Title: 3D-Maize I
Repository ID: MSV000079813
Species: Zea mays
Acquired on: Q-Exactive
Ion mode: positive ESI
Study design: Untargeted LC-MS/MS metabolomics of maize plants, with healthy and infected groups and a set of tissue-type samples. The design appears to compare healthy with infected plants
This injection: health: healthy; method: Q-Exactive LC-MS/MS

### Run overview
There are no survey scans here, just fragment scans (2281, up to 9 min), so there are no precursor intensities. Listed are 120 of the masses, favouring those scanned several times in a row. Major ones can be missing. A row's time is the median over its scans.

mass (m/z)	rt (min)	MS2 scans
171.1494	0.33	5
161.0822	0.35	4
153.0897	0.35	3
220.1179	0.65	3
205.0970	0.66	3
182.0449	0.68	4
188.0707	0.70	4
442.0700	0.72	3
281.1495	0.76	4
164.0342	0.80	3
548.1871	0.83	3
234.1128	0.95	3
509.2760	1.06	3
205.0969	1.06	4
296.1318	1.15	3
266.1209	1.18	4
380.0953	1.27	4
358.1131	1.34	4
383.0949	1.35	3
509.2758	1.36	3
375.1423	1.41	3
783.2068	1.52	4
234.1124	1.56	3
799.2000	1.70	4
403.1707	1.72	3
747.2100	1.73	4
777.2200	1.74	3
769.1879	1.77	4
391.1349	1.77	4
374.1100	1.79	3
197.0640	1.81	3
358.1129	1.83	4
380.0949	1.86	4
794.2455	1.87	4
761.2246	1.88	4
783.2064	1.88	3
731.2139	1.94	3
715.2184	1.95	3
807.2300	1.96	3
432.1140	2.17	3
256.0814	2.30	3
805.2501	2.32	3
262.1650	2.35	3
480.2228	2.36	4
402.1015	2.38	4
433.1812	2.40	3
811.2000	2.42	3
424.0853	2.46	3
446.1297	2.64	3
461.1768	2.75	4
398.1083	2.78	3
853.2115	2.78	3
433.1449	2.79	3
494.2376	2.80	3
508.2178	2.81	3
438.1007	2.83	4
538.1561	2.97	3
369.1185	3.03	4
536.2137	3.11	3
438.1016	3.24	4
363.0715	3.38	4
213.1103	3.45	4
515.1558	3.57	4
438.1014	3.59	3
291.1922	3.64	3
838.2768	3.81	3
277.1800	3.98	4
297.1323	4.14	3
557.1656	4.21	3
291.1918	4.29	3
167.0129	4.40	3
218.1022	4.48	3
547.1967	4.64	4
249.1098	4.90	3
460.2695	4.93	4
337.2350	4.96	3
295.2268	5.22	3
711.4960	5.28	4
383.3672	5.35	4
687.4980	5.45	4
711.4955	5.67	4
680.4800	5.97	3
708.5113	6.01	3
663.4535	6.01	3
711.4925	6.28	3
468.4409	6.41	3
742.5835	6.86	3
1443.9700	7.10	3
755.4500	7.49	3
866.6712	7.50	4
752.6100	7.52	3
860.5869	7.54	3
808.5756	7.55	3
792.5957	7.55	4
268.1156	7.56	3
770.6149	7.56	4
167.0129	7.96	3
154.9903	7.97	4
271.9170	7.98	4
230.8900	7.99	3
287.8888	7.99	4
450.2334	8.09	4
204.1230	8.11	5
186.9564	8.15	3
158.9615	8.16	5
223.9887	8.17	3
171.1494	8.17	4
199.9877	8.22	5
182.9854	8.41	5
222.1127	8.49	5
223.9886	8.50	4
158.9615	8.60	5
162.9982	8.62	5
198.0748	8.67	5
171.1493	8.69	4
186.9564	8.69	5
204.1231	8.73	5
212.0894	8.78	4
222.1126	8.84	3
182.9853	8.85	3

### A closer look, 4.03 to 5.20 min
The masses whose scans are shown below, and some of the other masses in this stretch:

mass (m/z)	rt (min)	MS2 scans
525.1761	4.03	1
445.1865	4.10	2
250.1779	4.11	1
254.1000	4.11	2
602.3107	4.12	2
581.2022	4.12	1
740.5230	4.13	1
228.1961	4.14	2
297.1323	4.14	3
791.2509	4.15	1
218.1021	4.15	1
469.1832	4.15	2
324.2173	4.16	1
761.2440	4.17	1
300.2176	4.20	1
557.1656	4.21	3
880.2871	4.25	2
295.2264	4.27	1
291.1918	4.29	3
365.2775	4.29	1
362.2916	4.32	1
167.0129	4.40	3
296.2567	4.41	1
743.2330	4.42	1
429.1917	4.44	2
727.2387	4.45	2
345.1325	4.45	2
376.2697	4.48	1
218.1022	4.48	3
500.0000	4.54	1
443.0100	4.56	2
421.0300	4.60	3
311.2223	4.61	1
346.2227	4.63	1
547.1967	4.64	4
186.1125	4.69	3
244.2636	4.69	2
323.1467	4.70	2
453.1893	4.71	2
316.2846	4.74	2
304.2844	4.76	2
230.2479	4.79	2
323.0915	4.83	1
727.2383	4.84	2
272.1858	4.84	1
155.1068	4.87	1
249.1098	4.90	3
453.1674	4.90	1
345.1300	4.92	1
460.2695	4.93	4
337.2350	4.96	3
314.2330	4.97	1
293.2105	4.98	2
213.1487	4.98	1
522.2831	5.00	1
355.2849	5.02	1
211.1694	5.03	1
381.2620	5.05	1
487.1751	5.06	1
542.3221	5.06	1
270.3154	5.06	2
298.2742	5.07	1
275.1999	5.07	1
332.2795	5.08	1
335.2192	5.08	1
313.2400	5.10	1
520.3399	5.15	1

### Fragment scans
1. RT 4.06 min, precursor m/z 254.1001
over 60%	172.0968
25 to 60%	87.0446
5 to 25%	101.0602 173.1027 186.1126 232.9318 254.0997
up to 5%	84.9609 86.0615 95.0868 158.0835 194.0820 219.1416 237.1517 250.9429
Likely formula C10H17NO5 ([M+Na]+, ion C10H17NNaO5+). Estimated probability 0.91. Class: Carboxylic acids and derivatives. This ion alone may not settle the call.
Fragment ions: m/z 254.0997 C10H17NNaO5+ precursor | m/z 194.0820 C10H12NO3+ | m/z 186.1126 C9H16NO3+ (loss of CHNaO2) | m/z 172.0968 C8H14NO3+ (loss of C2H3NaO2) | m/z 101.0602 C5H9O2+ | m/z 87.0446 C4H7O2+

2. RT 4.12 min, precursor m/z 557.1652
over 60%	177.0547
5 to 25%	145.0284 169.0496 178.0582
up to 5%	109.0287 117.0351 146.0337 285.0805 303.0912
Composition C28H29O12+; not identified further. Estimated probability 0.91. Class: Cinnamic acids and derivatives.
Fragment ions: m/z 177.0547 C10H9O3+ | m/z 169.0496 C8H9O4+ | m/z 145.0284 C9H5O2+ | m/z 109.0287 C6H5O2+

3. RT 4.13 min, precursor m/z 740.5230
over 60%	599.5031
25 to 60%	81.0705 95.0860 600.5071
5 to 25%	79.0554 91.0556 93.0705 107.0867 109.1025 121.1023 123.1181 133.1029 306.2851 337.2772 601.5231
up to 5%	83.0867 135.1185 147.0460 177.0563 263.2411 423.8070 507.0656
PE 36:4, C41H74NO8P, [M+H]+; phosphatidylethanolamine by its class-specific fragments.
Fragment ions: m/z 601.5231 C39H69O4+ | m/z 599.5031 C39H67O4+ | m/z 123.1181 C9H15+ | m/z 121.1023 C9H13+ | m/z 109.1025 C8H13+ | m/z 107.0867 C8H11+ | m/z 95.0860 C7H11+ | m/z 93.0705 C7H9+ | m/z 81.0705 C6H9+ | m/z 79.0554 C6H7+

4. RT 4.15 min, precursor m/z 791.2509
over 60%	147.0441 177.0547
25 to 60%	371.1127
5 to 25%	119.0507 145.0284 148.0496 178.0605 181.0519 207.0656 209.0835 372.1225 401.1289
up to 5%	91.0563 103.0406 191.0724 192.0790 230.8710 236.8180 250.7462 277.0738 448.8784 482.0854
Tentative composition C41H43O16+. Estimated probability 0.51.
Fragment ions: m/z 401.1289 C14H25O13+ | m/z 371.1127 C20H19O7+ | m/z 207.0656 C11H11O4+ | m/z 177.0547 C10H9O3+ | m/z 147.0441 C9H7O2+ | m/z 145.0284 C9H5O2+

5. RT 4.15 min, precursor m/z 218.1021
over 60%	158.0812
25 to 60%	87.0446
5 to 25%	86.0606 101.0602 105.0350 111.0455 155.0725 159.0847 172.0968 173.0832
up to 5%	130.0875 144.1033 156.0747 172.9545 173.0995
Likely formula C9H15NO5 ([M+H]+, ion C9H16NO5+). Estimated probability 0.98. Class: Carboxylic acids and derivatives.
Structure candidates for C9H15NO5 [M+H]+, most likely first: 2-[2-acetyloxyethyl(formyl)amino]ethyl acetate, CC(=O)OCCN(C=O)CCOC(C)=O (11%) | other (89%)
Fragment ions: m/z 172.0968 C8H14NO3+ (loss of CH2O2) | m/z 158.0812 C7H12NO3+ (loss of C2H4O2) | m/z 101.0602 C5H9O2+ | m/z 87.0446 C4H7O2+ | m/z 86.0606 C4H8NO+

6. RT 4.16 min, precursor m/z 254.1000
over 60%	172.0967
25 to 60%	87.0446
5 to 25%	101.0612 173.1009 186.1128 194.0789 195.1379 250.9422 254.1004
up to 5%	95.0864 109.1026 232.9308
Likely formula C10H17NO5 ([M+Na]+, ion C10H17NNaO5+). Estimated probability 0.91. Class: Carboxylic acids and derivatives. This ion alone may not settle the call.
Fragment ions: m/z 254.1004 C10H17NNaO5+ precursor | m/z 194.0789 C8H13NNaO3+ (loss of C2H4O2) | m/z 186.1128 C9H16NO3+ (loss of CHNaO2) | m/z 172.0967 C8H14NO3+ (loss of C2H3NaO2) | m/z 87.0446 C4H7O2+

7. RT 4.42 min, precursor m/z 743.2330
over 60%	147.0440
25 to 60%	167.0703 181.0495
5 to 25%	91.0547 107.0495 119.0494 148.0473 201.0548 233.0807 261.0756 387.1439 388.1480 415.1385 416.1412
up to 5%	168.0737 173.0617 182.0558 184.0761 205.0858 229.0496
Fragments with one fitting formula: 107.0495 C7H7O+, 91.0547 C7H7+.

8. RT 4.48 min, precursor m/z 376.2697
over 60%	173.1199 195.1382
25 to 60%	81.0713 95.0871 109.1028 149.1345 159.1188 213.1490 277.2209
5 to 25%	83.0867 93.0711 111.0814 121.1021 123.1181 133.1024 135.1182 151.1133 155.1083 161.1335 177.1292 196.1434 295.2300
Tentative composition C19H38NO6+. The call may need more than this one scan. Estimated probability 0.53.
Fragment ions: m/z 213.1490 C12H21O3+ | m/z 195.1382 C12H19O2+ | m/z 173.1199 C12H15N+• | m/z 161.1335 C12H17+ | m/z 135.1182 C10H15+ | m/z 133.1024 C10H13+ | m/z 123.1181 C9H15+ | m/z 121.1021 C9H13+ | m/z 111.0814 C7H11O+ | m/z 93.0711 C7H9+ | m/z 83.0867 C6H11+

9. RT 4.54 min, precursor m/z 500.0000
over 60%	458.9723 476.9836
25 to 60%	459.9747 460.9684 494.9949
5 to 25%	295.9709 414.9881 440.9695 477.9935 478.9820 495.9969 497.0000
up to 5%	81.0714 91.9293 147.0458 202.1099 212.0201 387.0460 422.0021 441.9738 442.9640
Reads as inorganic or metal-containing ion. Estimated probability 0.80.

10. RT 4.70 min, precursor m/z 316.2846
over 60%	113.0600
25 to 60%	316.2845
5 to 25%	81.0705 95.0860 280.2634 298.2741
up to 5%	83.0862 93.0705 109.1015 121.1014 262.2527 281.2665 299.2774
Composition C18H38NO3+; not identified further. Estimated probability 1.00.
Fragment ions: m/z 316.2845 C18H38NO3+ precursor | m/z 298.2741 C18H36NO2+ (loss of H2O) | m/z 280.2634 C18H34NO+ (loss of 2 H2O) | m/z 113.0600 C6H9O2+ | m/z 95.0860 C7H11+ | m/z 81.0705 C6H9+

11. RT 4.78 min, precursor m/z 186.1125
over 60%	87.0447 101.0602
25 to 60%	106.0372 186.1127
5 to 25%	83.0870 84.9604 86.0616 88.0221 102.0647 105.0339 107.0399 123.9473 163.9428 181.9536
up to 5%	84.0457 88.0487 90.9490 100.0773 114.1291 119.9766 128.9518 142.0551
Composition C9H16NO3+; not identified further. Estimated probability 0.97.
Fragment ions: m/z 186.1127 C9H16NO3+ precursor | m/z 105.0339 C7H5O+ | m/z 101.0602 C5H9O2+ (loss of C4H7NO) | m/z 87.0447 C4H7O2+ (loss of C5H9NO)

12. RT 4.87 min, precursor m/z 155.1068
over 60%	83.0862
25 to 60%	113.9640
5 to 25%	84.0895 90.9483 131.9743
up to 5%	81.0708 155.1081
Composition C9H15O2+; not identified further. Estimated probability 0.97.
Structure candidates for C9H14O2 [M+H]+, most likely first: [(E)-hex-3-enyl] prop-2-enoate, C=CC(=O)OCCC=CCC (21%) | other (79%)
Fragment ions: m/z 155.1081 C9H15O2+ precursor | m/z 83.0862 C6H11+ (loss of C3H4O2)

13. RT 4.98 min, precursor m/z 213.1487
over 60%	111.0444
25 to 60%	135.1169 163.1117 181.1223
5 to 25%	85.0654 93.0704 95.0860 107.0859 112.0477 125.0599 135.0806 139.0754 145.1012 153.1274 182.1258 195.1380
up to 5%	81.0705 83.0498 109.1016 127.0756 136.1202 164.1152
Composition C12H21O3+; not identified further. Estimated probability 1.00.
Fragment ions: m/z 195.1380 C12H19O2+ (loss of H2O) | m/z 181.1223 C11H17O2+ (loss of CH4O) | m/z 163.1117 C11H15O+ | m/z 153.1274 C10H17O+ (loss of C2H4O2) | m/z 145.1012 C11H13+ | m/z 139.0754 C8H11O2+ (loss of C4H10O) | m/z 135.1169 C10H15+ (loss of C2H6O3) | m/z 135.0806 C9H11O+ | m/z 127.0756 C7H11O2+ (loss of C5H10O) | m/z 125.0599 C7H9O2+ (loss of C5H12O) | m/z 111.0444 C6H7O2+ | m/z 107.0859 C8H11+ | m/z 95.0860 C7H11+ | m/z 93.0704 C7H9+ | m/z 85.0654 C5H9O+ | m/z 83.0498 C5H7O+ | m/z 81.0705 C6H9+

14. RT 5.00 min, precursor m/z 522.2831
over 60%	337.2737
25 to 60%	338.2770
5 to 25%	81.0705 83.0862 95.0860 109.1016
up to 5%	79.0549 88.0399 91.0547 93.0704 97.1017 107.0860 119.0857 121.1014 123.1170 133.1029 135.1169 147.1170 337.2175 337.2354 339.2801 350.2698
Composition C24H45NO9P+; not identified further. Estimated probability 0.99.
Fragment ions: m/z 337.2737 C21H37O3+ | m/z 123.1170 C9H15+ | m/z 109.1016 C8H13+ | m/z 107.0860 C8H11+ | m/z 97.1017 C7H13+ | m/z 95.0860 C7H11+ | m/z 93.0704 C7H9+ | m/z 88.0399 C3H6NO2+ | m/z 83.0862 C6H11+ | m/z 81.0705 C6H9+

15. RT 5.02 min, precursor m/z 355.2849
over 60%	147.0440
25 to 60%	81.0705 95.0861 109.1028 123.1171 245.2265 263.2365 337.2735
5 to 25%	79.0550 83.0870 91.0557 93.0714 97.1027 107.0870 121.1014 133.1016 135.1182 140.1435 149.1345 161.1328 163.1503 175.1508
Composition C21H39O4+; not identified further. Estimated probability 1.00. Class: Fatty Acyls.
Fragment ions: m/z 337.2735 C21H37O3+ (loss of H2O) | m/z 263.2365 C18H31O+ (loss of C3H8O3) | m/z 245.2265 C18H29+ | m/z 161.1328 C12H17+ | m/z 133.1016 C10H13+ | m/z 123.1171 C9H15+ | m/z 121.1014 C9H13+ | m/z 95.0861 C7H11+ | m/z 81.0705 C6H9+ | m/z 79.0550 C6H7+

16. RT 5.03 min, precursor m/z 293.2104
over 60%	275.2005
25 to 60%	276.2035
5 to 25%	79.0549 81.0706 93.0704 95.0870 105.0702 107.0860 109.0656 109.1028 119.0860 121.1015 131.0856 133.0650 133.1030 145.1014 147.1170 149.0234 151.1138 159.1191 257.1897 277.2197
Composition C18H29O3+; not identified further. Estimated probability 1.00.
Fragment ions: m/z 275.2005 C18H27O2+ (loss of H2O) | m/z 257.1897 C18H25O+ (loss of 2 H2O) | m/z 147.1170 C11H15+ | m/z 145.1014 C11H13+ | m/z 133.0650 C9H9O+ | m/z 131.0856 C10H11+ | m/z 121.1015 C9H13+ | m/z 119.0860 C9H11+ | m/z 109.0656 C7H9O+ | m/z 107.0860 C8H11+ | m/z 105.0702 C8H9+ | m/z 93.0704 C7H9+ | m/z 81.0706 C6H9+ | m/z 79.0549 C6H7+

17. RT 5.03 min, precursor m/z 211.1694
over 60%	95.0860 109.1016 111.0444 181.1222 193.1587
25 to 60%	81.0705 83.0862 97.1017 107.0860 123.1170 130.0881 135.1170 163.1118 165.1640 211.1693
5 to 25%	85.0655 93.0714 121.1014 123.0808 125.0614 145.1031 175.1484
Composition C13H23O2+; not identified further. Estimated probability 1.00.
Fragment ions: m/z 211.1693 C13H23O2+ precursor | m/z 193.1587 C13H21O+ (loss of H2O) | m/z 181.1222 C11H17O2+ (loss of C2H6) | m/z 175.1484 C13H19+ (loss of 2 H2O) | m/z 165.1640 C12H21+ (loss of CH2O2) | m/z 163.1118 C11H15O+ | m/z 135.1170 C10H15+ (loss of C3H8O2) | m/z 123.1170 C9H15+ (loss of C4H8O2) | m/z 123.0808 C8H11O+ (loss of C5H12O) | m/z 121.1014 C9H13+ (loss of C4H10O2) | m/z 111.0444 C6H7O2+ | m/z 109.1016 C8H13+ | m/z 107.0860 C8H11+ | m/z 97.1017 C7H13+ | m/z 95.0860 C7H11+ | m/z 85.0655 C5H9O+ | m/z 83.0862 C6H11+ | m/z 81.0705 C6H9+

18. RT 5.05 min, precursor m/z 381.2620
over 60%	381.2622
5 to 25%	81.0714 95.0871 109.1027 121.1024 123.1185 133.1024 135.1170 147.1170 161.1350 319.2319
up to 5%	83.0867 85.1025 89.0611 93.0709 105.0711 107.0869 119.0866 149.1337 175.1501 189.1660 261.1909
Tentative composition C20H38NaO5+. This ion alone may not settle the call.

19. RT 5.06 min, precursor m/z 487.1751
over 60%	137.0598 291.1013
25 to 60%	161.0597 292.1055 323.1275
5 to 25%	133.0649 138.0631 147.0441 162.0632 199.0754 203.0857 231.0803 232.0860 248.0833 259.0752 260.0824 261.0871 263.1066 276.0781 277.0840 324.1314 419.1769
Likely formula C29H26O7 ([M+H]+, ion C29H27O7+). Estimated probability 0.88.
Fragment ions: m/z 323.1275 C20H19O4+ | m/z 291.1013 C19H15O3+ | m/z 276.0781 C18H12O3+• | m/z 263.1066 C18H15O2+ | m/z 259.0752 C18H11O2+ | m/z 231.0803 C17H11O+ | m/z 203.0857 C16H11+ | m/z 199.0754 C13H11O2+ | m/z 161.0597 C10H9O2+ | m/z 147.0441 C9H7O2+ | m/z 137.0598 C8H9O2+ | m/z 133.0649 C9H9O+

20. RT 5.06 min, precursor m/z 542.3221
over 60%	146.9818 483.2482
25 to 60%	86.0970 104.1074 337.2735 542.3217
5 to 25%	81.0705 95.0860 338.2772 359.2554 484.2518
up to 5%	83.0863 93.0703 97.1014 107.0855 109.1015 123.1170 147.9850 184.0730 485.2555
Likely formula C26H50NO7P ([M+Na]+, ion C26H50NNaO7P+). Estimated probability 0.97. Class: Glycerophospholipids.
Fragment ions: m/z 542.3217 C26H50NNaO7P+ precursor | m/z 483.2482 C23H41NaO7P+ (loss of C3H9N) | m/z 359.2554 C21H36NaO3+ | m/z 146.9818 C2H5NaO4P+ | m/z 109.1015 C8H13+ | m/z 104.1074 C5H14NO+ | m/z 95.0860 C7H11+ | m/z 86.0970 C5H12N+ | m/z 81.0705 C6H9+

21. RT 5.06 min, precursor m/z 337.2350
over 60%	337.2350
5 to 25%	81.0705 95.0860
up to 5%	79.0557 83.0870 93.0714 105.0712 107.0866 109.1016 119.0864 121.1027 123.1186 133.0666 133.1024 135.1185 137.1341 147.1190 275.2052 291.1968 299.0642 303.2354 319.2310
Tentative composition C18H34NaO4+. A better scan would help confirm this.

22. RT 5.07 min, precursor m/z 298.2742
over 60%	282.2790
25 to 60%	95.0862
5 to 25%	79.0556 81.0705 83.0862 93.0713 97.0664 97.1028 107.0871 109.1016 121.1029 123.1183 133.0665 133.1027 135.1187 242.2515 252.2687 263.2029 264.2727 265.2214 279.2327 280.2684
Composition C18H36NO2+; not identified further. A better scan would help confirm this.

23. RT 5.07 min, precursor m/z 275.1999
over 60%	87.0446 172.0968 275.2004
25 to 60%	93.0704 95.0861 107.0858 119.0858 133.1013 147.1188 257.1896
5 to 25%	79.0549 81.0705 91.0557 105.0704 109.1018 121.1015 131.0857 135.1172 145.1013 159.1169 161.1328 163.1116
Composition C18H27O2+; not identified further. Estimated probability 1.00.
Fragment ions: m/z 275.2004 C18H27O2+ precursor | m/z 257.1896 C18H25O+ (loss of H2O) | m/z 163.1116 C11H15O+ | m/z 161.1328 C12H17+ | m/z 159.1169 C12H15+ | m/z 145.1013 C11H13+ | m/z 135.1172 C10H15+ | m/z 133.1013 C10H13+ | m/z 131.0857 C10H11+ | m/z 121.1015 C9H13+ | m/z 119.0858 C9H11+ | m/z 109.1018 C8H13+ | m/z 107.0858 C8H11+ | m/z 105.0704 C8H9+ | m/z 95.0861 C7H11+ | m/z 93.0704 C7H9+ | m/z 87.0446 C4H7O2+ | m/z 81.0705 C6H9+ | m/z 79.0549 C6H7+

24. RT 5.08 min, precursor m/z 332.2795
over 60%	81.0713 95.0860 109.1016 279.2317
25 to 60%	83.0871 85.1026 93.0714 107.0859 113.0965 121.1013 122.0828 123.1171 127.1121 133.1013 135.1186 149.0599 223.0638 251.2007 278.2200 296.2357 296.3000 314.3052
Likely formula C18H34O4 ([M+NH4]+, ion C18H38NO4+).

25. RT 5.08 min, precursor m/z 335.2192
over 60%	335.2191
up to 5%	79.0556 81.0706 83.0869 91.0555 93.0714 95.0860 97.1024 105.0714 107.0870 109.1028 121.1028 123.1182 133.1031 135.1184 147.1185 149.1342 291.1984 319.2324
Composition C18H32NaO4+; not identified further. This ion alone may not settle the call.

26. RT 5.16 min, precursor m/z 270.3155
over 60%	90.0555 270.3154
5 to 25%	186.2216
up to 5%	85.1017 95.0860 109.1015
Composition C18H40N+; not identified further. Possibly formed in the source.

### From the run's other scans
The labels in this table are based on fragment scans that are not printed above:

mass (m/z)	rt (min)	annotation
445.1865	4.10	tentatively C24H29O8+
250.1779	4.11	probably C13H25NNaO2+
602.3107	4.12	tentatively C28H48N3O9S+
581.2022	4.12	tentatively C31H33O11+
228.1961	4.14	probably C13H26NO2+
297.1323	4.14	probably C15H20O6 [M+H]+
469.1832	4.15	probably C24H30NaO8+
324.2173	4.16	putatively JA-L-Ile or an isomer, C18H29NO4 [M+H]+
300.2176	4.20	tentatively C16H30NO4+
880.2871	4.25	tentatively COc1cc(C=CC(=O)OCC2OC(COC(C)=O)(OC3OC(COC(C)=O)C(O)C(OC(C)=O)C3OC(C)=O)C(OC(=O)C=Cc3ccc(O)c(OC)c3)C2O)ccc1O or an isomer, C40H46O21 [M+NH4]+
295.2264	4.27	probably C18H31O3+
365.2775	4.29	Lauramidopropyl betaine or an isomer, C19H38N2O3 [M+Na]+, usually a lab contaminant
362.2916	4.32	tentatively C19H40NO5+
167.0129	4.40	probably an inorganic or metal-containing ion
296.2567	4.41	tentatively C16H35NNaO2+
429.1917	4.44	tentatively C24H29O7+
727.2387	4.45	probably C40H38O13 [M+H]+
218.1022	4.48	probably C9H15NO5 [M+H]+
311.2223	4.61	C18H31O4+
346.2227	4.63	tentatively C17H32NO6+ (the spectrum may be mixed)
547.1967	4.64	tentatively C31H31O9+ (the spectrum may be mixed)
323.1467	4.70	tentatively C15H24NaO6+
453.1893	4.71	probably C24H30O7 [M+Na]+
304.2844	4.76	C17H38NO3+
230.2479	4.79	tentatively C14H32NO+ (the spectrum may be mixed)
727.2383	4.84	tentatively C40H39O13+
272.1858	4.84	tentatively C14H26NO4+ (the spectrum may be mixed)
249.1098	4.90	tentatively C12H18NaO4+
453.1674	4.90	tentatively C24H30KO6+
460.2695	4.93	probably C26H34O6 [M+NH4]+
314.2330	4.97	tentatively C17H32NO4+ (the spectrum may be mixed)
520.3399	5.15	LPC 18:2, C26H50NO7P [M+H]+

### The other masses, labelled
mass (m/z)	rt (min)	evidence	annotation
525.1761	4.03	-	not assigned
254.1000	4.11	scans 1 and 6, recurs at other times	probably C10H17NO5 [M+Na]+ (perhaps background, or a peak's tail)
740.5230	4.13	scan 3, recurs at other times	PE 36:4, C41H74NO8P [M+H]+ (perhaps background, or a peak's tail)
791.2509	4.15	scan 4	tentatively C41H43O16+
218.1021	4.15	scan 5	probably C9H15NO5 [M+H]+
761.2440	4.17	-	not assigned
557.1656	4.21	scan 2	C28H29O12+
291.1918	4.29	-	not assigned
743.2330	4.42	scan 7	not assigned
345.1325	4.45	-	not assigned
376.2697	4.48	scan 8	tentatively C19H38NO6+
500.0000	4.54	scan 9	probably an inorganic or metal-containing ion
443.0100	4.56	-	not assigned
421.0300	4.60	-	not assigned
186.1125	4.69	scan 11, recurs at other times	C9H16NO3+ (perhaps background, or a peak's tail)
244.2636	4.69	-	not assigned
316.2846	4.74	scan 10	C18H38NO3+
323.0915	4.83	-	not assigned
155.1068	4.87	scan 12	C9H15O2+
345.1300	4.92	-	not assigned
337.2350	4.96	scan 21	tentatively C18H34NaO4+
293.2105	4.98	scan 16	C18H29O3+
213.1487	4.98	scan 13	C12H21O3+
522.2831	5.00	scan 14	C24H45NO9P+
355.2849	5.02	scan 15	C21H39O4+
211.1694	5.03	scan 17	C13H23O2+
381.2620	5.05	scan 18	tentatively C20H38NaO5+
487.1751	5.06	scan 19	probably C29H26O7 [M+H]+
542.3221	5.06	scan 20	probably C26H50NO7P [M+Na]+
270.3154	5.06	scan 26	probably C18H40N+
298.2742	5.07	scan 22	probably C18H36NO2+
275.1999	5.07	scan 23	C18H27O2+
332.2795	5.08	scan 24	probably C18H34O4 [M+NH4]+
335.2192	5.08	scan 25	probably C18H32NaO4+
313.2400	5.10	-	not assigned